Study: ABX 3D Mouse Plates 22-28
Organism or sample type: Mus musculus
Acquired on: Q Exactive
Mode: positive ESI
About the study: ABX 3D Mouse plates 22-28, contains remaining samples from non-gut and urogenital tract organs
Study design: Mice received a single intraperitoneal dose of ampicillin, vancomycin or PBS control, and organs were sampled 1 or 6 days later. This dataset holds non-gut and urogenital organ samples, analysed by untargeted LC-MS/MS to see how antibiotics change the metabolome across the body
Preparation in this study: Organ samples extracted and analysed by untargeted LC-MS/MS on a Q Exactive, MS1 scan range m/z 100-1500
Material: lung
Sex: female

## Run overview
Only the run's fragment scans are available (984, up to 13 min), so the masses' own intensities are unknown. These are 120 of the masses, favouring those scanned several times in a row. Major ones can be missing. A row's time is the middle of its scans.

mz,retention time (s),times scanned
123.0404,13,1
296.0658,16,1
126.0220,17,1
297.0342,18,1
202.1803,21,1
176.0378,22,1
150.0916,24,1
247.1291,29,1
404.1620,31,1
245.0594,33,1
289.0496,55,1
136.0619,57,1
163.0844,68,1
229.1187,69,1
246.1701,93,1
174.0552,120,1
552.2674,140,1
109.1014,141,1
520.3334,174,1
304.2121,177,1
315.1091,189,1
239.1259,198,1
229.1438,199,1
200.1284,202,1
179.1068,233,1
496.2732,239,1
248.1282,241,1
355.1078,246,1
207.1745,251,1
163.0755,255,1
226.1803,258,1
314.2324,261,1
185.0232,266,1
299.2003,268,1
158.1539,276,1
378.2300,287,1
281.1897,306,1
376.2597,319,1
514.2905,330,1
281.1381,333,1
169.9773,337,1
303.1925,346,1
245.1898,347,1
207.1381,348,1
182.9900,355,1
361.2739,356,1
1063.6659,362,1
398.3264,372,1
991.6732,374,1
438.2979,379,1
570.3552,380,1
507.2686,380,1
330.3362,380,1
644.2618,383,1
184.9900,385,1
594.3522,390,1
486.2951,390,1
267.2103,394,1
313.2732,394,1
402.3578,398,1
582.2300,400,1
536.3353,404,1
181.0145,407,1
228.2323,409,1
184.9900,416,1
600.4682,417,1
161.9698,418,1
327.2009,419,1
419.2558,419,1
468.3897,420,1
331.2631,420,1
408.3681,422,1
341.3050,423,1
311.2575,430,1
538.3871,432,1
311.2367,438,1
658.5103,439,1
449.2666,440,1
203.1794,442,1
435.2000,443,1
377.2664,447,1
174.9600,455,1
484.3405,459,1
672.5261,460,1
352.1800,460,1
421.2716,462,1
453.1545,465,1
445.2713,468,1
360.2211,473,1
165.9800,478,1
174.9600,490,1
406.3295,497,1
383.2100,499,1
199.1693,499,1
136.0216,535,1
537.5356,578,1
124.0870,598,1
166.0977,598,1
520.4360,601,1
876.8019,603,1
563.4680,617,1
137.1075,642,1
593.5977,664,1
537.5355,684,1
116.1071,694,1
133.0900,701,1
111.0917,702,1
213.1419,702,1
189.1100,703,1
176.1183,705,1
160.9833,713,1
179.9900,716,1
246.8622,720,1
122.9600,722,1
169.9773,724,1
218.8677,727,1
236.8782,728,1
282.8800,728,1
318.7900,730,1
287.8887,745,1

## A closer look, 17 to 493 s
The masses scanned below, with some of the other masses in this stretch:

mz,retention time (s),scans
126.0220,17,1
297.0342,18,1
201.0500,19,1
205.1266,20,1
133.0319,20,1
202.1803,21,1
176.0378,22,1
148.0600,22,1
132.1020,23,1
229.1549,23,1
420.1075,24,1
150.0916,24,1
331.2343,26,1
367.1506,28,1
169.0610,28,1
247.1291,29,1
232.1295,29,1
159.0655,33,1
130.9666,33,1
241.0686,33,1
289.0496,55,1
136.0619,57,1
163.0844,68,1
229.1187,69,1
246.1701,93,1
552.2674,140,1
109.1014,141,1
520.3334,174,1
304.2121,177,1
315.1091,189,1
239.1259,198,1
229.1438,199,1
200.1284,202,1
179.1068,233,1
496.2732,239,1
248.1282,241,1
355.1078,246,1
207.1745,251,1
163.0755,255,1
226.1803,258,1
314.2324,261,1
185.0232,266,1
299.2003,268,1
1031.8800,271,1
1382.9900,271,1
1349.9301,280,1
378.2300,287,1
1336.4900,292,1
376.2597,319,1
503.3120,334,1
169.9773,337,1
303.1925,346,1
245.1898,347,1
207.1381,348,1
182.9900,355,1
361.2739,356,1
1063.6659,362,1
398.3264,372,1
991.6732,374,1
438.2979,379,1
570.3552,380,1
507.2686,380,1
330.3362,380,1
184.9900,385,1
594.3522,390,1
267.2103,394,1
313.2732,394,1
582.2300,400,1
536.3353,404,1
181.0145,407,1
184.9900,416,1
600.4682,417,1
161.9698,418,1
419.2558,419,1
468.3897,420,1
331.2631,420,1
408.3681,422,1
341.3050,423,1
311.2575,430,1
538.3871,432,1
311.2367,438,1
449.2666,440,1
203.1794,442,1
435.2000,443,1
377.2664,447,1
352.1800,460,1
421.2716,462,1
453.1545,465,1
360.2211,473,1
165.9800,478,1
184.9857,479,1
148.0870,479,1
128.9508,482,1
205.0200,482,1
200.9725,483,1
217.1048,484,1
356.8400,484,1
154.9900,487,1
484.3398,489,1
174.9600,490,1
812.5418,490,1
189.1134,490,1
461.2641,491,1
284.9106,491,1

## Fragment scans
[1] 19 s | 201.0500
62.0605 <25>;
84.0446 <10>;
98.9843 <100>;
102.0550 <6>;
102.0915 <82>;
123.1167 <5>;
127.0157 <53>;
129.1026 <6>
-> Small ions: 102.0550 C4H8NO2+, 84.0446 C4H6NO+, 62.0605 C2H8NO+. No confident formula. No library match.

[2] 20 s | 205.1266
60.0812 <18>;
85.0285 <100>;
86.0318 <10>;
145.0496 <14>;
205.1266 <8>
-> The ion is C9H18NO4+. Class: Carboxylic acids and derivatives. What was isolated is the M+1 isotope of that ion.

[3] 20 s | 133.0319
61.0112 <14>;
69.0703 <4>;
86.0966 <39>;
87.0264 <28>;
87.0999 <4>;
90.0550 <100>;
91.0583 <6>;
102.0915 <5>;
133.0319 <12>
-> Precursor loses CH2O2 to 87.0264. No confident formula. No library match.

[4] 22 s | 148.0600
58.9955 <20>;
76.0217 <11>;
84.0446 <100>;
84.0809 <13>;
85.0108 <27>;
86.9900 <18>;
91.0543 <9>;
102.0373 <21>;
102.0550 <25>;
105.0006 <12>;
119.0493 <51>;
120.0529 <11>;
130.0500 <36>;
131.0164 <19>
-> [M+H]+ of C5H9NO4: glutamic acid, NC(CCC(=O)O)C(=O)O.

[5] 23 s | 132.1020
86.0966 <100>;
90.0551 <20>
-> Tentatively Leucine, CC(C)CC(N)C(=O)O or a related isomer (C6H13NO2, [M+H]+). Class: Carboxylic acids and derivatives.
Peak assignments:
- 90.0551: C3H8NO2+ (C3H6 lost)
- 86.0966: C5H12N+ (CH2O2 lost)

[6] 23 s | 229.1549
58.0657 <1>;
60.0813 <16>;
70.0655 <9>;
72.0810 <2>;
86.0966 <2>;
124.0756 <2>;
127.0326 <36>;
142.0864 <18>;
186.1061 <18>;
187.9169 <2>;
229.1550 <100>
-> The ion is C11H21N2O3+. This scan alone may not settle the call.

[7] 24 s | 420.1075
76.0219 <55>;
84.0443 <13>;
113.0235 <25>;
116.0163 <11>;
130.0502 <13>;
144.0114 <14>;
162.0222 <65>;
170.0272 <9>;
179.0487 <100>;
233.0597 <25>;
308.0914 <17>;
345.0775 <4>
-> Ion C15H22N3O9S+, likely [M+H]+ of C15H21N3O9S; structure open. Class: Carboxylic acids and derivatives.
Peak assignments:
- 308.0914: C10H18N3O6S+ (C5H4O3 lost)
- 233.0597: C8H13N2O4S+ (C7H9NO5 lost)
- 170.0272: C7H8NO2S+
- 162.0222: C5H8NO3S+
- 144.0114: C5H6NO2S+
- 130.0502: C5H8NO3+
- 116.0163: C4H6NOS+
- 113.0235: C5H5O3+
- 84.0443: C4H6NO+
- 76.0219: C2H6NS+

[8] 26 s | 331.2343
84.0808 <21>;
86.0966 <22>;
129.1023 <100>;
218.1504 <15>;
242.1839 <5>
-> Ion C15H31N4O4+, likely [M+H]+ of C15H30N4O4; structure open. Class: Polypeptides.
Peak assignments:
- 218.1504: C9H20N3O3+ (C6H11NO lost)
- 129.1023: C6H13N2O+
- 86.0966: C5H12N+
- 84.0808: C5H10N+
Ranked candidates for C15H30N4O4 [M+H]+:
- Ile-Lys-Ala, CCC(C)C(N)C(=O)NC(CCCCN)C(=O)NC(C)C(=O)O 0.10
- Leu-Lys-Ala, CC(C)CC(N)C(=O)NC(CCCCN)C(=O)NC(C)C(=O)O 0.03
- none of these 0.87

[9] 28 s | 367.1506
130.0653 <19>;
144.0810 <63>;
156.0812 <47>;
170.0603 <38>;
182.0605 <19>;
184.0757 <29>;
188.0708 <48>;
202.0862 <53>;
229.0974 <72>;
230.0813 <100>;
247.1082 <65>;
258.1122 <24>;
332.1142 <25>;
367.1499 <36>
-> [M+H]+ of C17H22N2O7; probably 1-beta-D-Glucopyranosyl-L-tryptophan, NC(Cc1cn(C2OC(CO)C(O)C(O)C2O)c2ccccc12)C(=O)O or a near isomer.
Peak assignments:
- 367.1499: precursor
- 332.1142: C17H18NO6+ (H2O + NH3 lost)
- 258.1122: C15H16NO3+ (C2H7NO4 lost)
- 247.1082: C13H15N2O3+ (C4H8O4 lost)
- 230.0813: C13H12NO3+ (C4H11NO4 lost)
- 229.0974: C13H13N2O2+ (C4H10O5 lost)
- 202.0862: C12H12NO2+ (C5H11NO5 lost)
- 188.0708: C11H10NO2+ (C6H13NO5 lost)
- 184.0757: C12H10NO+ (C5H13NO6 lost)
- 182.0605: C12H8NO+
- 170.0603: C11H8NO+ (C6H15NO6 lost)
- 156.0812: C11H10N+
- 144.0810: C10H10N+
- 130.0653: C9H8N+

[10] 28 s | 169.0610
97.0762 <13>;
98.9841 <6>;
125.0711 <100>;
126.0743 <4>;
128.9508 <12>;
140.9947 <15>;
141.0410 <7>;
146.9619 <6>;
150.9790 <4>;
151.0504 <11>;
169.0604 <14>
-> Ion formula probably C7H9N2O3+. May be an in-source fragment.
Peak assignments:
- 169.0604: precursor
- 151.0504: C7H7N2O2+ (H2O lost)
- 125.0711: C6H9N2O+ (CO2 lost)
- 97.0762: C5H9N2+ (C2O3 lost)

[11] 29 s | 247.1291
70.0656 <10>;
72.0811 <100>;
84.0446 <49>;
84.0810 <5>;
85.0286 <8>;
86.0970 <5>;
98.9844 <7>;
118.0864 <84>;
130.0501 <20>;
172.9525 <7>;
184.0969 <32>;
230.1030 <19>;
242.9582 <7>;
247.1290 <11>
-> Tentatively gamma-glutamylvaline, CC(C)C(NC(=O)CCC(N)C(=O)O)C(=O)O (C10H18N2O5, [M+H]+). Class: Carboxylic acids and derivatives.
Peak assignments:
- 247.1290: precursor
- 230.1030: C10H16NO5+ (NH3 lost)
- 184.0969: C9H14NO3+ (CH5NO2 lost)
- 130.0501: C5H8NO3+ (C5H11NO2 lost)
- 118.0864: C5H12NO2+ (C5H7NO3 lost)
- 86.0970: C5H12N+ (C5H7NO5 lost)
- 85.0286: C4H5O2+ (C6H14N2O3 lost)
- 84.0810: C5H10N+ (C5H9NO5 lost)
- 84.0446: C4H6NO+ (C6H13NO4 lost)
- 72.0811: C4H10N+ (C6H9NO5 lost)
- 70.0656: C4H8N+ (C6H11NO5 lost)
Ranked candidates for C10H18N2O5 [M+H]+:
- gamma-glutamylvaline, CC(C)C(NC(=O)CCC(N)C(=O)O)C(=O)O 0.70
- 2-amino-5-[[(1S)-1-carboxybutyl]amino]-5-oxopentanoic acid, CCCC(NC(=O)CCC(N)C(=O)O)C(=O)O 0.04
- none of these 0.26

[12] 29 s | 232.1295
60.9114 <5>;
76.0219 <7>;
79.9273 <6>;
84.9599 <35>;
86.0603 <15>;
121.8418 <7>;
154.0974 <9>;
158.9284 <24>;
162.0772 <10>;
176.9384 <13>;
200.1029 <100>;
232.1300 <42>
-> Ion C9H18N3O4+, likely [M+H]+ of C9H17N3O4; structure open. Class: Carboxylic acids and derivatives. This scan alone may not settle the call.
Peak assignments:
- 232.1300: precursor
- 200.1029: C8H14N3O3+ (CH4O lost)
- 162.0772: C6H12NO4+ (C3H6N2 lost)
- 154.0974: C7H12N3O+ (C2H6O3 lost)
- 86.0603: C4H8NO+ (C5H10N2O3 lost)

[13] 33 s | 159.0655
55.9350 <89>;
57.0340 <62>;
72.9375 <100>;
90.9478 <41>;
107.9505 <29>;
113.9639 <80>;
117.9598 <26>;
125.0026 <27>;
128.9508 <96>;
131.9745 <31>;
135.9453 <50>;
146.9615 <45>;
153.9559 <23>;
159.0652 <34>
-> Ion formula probably C7H11O4+. This scan alone may not settle the call. Some main peaks are unassigned, so the spectrum may be mixed.

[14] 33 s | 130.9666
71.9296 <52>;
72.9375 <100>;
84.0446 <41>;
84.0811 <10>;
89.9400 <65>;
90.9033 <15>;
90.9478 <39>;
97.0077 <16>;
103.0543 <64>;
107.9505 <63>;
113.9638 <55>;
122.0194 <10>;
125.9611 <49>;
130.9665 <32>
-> Likely iron adduct ion: FeC2H5NO2+.

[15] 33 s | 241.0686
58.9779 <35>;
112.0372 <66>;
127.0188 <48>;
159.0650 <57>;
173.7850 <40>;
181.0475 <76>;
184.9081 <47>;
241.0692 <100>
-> Tentatively triacetin, CC(=O)OCC(COC(C)=O)OC(C)=O (C9H14O6, [M+Na]+).

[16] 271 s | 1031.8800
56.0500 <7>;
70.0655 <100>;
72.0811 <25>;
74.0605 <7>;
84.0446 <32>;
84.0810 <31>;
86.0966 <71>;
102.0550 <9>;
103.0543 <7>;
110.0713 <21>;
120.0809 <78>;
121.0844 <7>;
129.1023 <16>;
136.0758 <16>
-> Small ions: 136.0758 C8H10NO+, 129.1023 C6H13N2O+, 120.0809 C8H10N+, 110.0713 C5H8N3+, 103.0543 C8H7+, 102.0550 C4H8NO2+, 86.0966 C5H12N+, 84.0810 C5H10N+, 84.0446 C4H6NO+, 74.0605 C3H8NO+, 72.0811 C4H10N+, 70.0655 C4H8N+, 56.0500 C3H6N+. Often a marker: 136.0758 (tyrosine immonium), 120.0809 (phenylalanine immonium), 110.0713 (histidine immonium); isomers are possible. No confident formula. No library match.

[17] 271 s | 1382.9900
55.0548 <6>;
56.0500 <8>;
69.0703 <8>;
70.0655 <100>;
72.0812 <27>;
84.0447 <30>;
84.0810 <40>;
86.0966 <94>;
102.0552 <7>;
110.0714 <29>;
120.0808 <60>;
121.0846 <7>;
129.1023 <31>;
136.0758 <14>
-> Small ions: 136.0758 C8H10NO+, 129.1023 C6H13N2O+, 120.0808 C8H10N+, 110.0714 C5H8N3+, 102.0552 C4H8NO2+, 86.0966 C5H12N+, 84.0810 C5H10N+, 84.0447 C4H6NO+, 72.0812 C4H10N+, 70.0655 C4H8N+, 69.0703 C5H9+, 56.0500 C3H6N+, 55.0548 C4H7+. Often a marker: 120.0808 (phenylalanine immonium), 110.0714 (histidine immonium), 86.0966 (leucine or isoleucine immonium); isomers are possible. No confident formula. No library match.

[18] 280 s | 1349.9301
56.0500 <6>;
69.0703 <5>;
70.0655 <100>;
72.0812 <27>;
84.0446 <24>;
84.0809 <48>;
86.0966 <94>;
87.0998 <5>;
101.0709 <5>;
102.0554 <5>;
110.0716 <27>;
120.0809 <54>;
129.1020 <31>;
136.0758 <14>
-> Small ions: 136.0758 C8H10NO+, 120.0809 C8H10N+, 102.0554 C4H8NO2+, 101.0709 C4H9N2O+, 86.0966 C5H12N+, 84.0809 C5H10N+, 84.0446 C4H6NO+, 72.0812 C4H10N+, 70.0655 C4H8N+, 56.0500 C3H6N+. Often a marker: 120.0809 (phenylalanine immonium), 86.0966 (leucine or isoleucine immonium), 84.0809 (lysine or pipecolate immonium); isomers are possible. No confident formula. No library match.

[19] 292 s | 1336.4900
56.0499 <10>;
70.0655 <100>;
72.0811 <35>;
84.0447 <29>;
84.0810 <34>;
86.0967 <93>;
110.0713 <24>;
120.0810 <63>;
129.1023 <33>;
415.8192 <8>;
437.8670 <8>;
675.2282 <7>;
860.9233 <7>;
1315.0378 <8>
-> Small ions: 129.1023 C6H13N2O+, 120.0810 C8H10N+, 110.0713 C5H8N3+, 86.0967 C5H12N+, 84.0810 C5H10N+, 84.0447 C4H6NO+, 72.0811 C4H10N+, 70.0655 C4H8N+, 56.0499 C3H6N+. Often a marker: 120.0810 (phenylalanine immonium), 110.0713 (histidine immonium), 86.0967 (leucine or isoleucine immonium); isomers are possible. No confident formula. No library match.

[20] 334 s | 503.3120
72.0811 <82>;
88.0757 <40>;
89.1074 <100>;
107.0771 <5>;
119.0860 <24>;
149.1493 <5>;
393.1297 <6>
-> Ranked ion formulas (unconfirmed): C28H43N2O6+ 0.62. Assuming C28H43N2O6+: fragments: 119.0860 C9H11+, 89.1074 C4H13N2+, 88.0757 C4H10NO+, 72.0811 C4H10N+. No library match.

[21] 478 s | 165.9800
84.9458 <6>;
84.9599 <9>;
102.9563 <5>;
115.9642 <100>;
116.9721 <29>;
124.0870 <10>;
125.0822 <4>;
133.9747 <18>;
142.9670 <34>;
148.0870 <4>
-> Likely inorganic or metal-containing ion.

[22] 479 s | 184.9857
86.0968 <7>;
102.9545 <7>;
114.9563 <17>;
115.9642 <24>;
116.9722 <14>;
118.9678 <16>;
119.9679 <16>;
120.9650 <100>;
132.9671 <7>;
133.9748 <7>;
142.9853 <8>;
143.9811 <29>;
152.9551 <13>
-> Likely inorganic or metal-containing ion.

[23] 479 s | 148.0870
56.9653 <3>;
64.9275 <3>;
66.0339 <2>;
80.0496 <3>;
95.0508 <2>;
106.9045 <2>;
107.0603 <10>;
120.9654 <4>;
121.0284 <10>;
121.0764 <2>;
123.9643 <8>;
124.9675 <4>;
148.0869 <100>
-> Ion formula probably C8H10N3+.

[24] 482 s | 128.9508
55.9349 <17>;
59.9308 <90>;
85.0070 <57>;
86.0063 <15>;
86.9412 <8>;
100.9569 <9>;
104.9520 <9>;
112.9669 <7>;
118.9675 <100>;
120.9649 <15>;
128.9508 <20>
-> Likely inorganic or metal-containing ion.

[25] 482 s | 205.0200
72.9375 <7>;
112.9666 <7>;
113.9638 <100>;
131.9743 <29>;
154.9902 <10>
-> Likely inorganic or metal-containing ion.

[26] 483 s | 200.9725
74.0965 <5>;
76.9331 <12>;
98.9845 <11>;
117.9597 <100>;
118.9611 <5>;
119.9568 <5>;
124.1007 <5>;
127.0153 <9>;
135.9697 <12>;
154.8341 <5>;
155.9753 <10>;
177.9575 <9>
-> Likely inorganic or metal-containing ion.

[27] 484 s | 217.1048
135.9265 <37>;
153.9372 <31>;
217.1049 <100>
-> Likely inorganic or metal-containing ion. This scan alone may not settle the call.

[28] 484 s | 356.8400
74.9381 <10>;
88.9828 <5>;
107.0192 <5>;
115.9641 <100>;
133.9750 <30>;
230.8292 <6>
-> Likely inorganic or metal-containing ion.

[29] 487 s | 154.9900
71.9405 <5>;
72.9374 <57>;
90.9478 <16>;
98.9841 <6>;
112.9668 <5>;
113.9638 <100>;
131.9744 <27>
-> Likely inorganic or metal-containing ion.

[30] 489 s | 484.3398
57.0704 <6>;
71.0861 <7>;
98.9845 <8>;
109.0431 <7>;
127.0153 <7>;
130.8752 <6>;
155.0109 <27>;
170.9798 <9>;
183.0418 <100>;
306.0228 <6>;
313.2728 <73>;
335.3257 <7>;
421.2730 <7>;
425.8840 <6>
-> Ion formula probably C23H51NO7P+. This ion alone may not settle the call.
Peak assignments:
- 421.2730: C21H42O6P+
- 313.2728: C19H37O3+
- 183.0418: C5H12O5P+
- 155.0109: C3H8O5P+
- 127.0153: C2H8O4P+
- 98.9845: H4O4P+
- 71.0861: C5H11+
- 57.0704: C4H9+

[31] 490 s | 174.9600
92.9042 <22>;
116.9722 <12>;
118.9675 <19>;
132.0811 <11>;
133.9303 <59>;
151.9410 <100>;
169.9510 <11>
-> Likely inorganic or metal-containing ion.

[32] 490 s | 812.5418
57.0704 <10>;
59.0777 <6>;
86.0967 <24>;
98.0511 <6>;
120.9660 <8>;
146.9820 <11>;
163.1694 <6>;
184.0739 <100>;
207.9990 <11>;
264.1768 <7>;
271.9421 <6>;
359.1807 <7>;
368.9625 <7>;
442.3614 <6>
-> The ion is C44H79NO10P+. Class: Glycerophospholipids. This scan alone may not settle the call.
Peak assignments:
- 359.1807: C28H23+
- 184.0739: C5H15NO4P+
- 86.0967: C5H12N+
- 57.0704: C4H9+

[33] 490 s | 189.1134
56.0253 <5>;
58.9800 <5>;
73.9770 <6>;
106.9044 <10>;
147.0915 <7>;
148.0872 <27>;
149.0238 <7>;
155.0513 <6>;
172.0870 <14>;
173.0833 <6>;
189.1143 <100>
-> Ion formula probably C10H13N4+.
Peak assignments:
- 189.1143: precursor
- 173.0833: C9H9N4+ (CH4 lost)
- 172.0870: C10H10N3+ (NH3 lost)
- 148.0872: C8H10N3+ (C2H3N lost)
- 147.0915: C9H11N2+ (CH2N2 lost)

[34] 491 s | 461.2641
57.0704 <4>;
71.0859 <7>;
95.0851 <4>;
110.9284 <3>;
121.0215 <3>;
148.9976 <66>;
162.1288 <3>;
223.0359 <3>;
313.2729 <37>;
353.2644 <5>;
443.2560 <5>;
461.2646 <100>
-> Tentatively CCCCCCCCCCCCCCCC(=O)OCC(O)COP(=O)(O)OCC or a related isomer (C21H43O7P, [M+Na]+). Class: Glycerophospholipids.
Peak assignments:
- 461.2646: precursor
- 313.2729: C19H37O3+ (C2H6NaO4P lost)
- 148.9976: C2H7NaO4P+
- 95.0851: C7H11+
- 71.0859: C5H11+
- 57.0704: C4H9+

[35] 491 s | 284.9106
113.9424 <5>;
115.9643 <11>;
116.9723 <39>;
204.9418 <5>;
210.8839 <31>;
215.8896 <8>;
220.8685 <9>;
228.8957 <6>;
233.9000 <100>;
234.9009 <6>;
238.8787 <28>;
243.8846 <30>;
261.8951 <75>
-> Likely inorganic or metal-containing ion.

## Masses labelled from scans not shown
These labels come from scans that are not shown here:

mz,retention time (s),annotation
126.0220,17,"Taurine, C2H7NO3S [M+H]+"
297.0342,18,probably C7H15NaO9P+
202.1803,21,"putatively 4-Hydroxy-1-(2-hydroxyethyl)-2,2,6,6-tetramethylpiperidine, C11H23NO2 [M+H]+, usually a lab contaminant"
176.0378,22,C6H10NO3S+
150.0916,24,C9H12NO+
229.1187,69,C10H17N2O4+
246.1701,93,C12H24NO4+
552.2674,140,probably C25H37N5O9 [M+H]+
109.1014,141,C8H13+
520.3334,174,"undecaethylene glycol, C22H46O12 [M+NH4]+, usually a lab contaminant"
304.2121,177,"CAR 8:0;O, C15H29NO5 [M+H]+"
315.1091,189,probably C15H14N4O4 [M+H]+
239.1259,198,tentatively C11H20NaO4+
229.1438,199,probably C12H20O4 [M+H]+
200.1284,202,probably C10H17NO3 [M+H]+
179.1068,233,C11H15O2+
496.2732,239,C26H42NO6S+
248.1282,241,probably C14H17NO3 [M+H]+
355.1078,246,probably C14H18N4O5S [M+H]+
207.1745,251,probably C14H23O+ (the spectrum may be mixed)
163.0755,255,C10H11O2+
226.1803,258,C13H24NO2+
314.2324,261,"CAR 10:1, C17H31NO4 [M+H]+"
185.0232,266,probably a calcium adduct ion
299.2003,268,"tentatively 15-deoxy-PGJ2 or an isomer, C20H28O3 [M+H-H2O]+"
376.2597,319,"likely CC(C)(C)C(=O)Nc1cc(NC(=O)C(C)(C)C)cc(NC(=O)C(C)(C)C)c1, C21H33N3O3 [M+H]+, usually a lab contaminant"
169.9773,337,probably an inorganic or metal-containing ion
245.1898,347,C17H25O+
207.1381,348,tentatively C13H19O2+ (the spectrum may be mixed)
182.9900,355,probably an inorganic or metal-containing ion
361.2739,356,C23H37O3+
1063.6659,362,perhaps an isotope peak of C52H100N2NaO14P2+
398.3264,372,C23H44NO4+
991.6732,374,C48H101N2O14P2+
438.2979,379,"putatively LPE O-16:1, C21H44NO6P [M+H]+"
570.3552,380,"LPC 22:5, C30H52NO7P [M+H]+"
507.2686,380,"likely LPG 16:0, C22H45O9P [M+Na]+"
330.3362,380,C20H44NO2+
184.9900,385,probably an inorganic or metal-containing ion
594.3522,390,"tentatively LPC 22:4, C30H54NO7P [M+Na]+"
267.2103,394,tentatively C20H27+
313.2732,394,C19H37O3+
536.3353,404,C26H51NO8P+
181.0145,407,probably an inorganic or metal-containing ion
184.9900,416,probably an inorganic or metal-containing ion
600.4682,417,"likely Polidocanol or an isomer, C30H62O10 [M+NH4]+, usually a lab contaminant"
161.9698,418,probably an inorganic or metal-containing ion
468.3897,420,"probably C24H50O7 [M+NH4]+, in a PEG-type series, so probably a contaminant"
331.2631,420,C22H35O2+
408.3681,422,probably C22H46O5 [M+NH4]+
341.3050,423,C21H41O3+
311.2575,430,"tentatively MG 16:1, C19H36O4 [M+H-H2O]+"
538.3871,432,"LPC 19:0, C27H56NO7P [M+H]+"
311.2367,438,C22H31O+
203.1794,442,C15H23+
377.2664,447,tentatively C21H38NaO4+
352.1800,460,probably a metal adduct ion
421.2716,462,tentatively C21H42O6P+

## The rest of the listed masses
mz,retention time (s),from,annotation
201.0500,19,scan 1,not assigned
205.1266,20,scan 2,perhaps an isotope peak of C9H18NO4+
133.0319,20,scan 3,not assigned
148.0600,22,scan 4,"likely glutamic acid, C5H9NO4 [M+H]+"
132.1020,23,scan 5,"tentatively Leucine or an isomer, C6H13NO2 [M+H]+"
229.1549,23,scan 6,probably C11H21N2O3+
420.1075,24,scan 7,probably C15H21N3O9S [M+H]+
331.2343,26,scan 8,probably C15H30N4O4 [M+H]+
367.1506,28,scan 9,"likely 1-beta-D-Glucopyranosyl-L-tryptophan or an isomer, C17H22N2O7 [M+H]+"
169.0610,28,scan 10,tentatively C7H9N2O3+
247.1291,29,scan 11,"tentatively gamma-glutamylvaline, C10H18N2O5 [M+H]+"
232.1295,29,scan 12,probably C9H17N3O4 [M+H]+
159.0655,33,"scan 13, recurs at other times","tentatively C7H11O4+ (the spectrum may be mixed) (perhaps background, or a peak's tail)"
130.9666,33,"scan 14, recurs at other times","probably an iron adduct ion (perhaps background, or a peak's tail)"
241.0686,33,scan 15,"tentatively triacetin, C9H14O6 [M+Na]+"
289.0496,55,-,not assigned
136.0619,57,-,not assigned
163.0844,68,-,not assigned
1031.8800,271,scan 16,not assigned
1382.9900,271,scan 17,not assigned
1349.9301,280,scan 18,not assigned
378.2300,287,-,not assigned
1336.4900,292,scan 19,not assigned
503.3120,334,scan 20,not assigned
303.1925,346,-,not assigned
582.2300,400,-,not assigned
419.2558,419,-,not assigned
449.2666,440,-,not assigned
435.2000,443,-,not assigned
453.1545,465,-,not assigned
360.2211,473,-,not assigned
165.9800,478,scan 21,probably an inorganic or metal-containing ion
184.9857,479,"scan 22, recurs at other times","probably an inorganic or metal-containing ion (perhaps background, or a peak's tail)"
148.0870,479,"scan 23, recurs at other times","tentatively C8H10N3+ (perhaps background, or a peak's tail)"
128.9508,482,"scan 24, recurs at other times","probably an inorganic or metal-containing ion (perhaps background, or a peak's tail)"
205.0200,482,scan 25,probably an inorganic or metal-containing ion
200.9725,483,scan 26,probably an inorganic or metal-containing ion
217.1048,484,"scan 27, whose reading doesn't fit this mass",not assigned
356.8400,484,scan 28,probably an inorganic or metal-containing ion
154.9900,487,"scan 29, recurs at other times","probably an inorganic or metal-containing ion (perhaps background, or a peak's tail)"
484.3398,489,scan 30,tentatively C23H51NO7P+
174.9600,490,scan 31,probably an inorganic or metal-containing ion
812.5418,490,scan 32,probably C44H79NO10P+
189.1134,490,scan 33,tentatively C10H13N4+
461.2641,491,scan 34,"tentatively CCCCCCCCCCCCCCCC(=O)OCC(O)COP(=O)(O)OCC or an isomer, C21H43O7P [M+Na]+"
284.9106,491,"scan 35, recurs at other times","probably an inorganic or metal-containing ion (perhaps background, or a peak's tail)"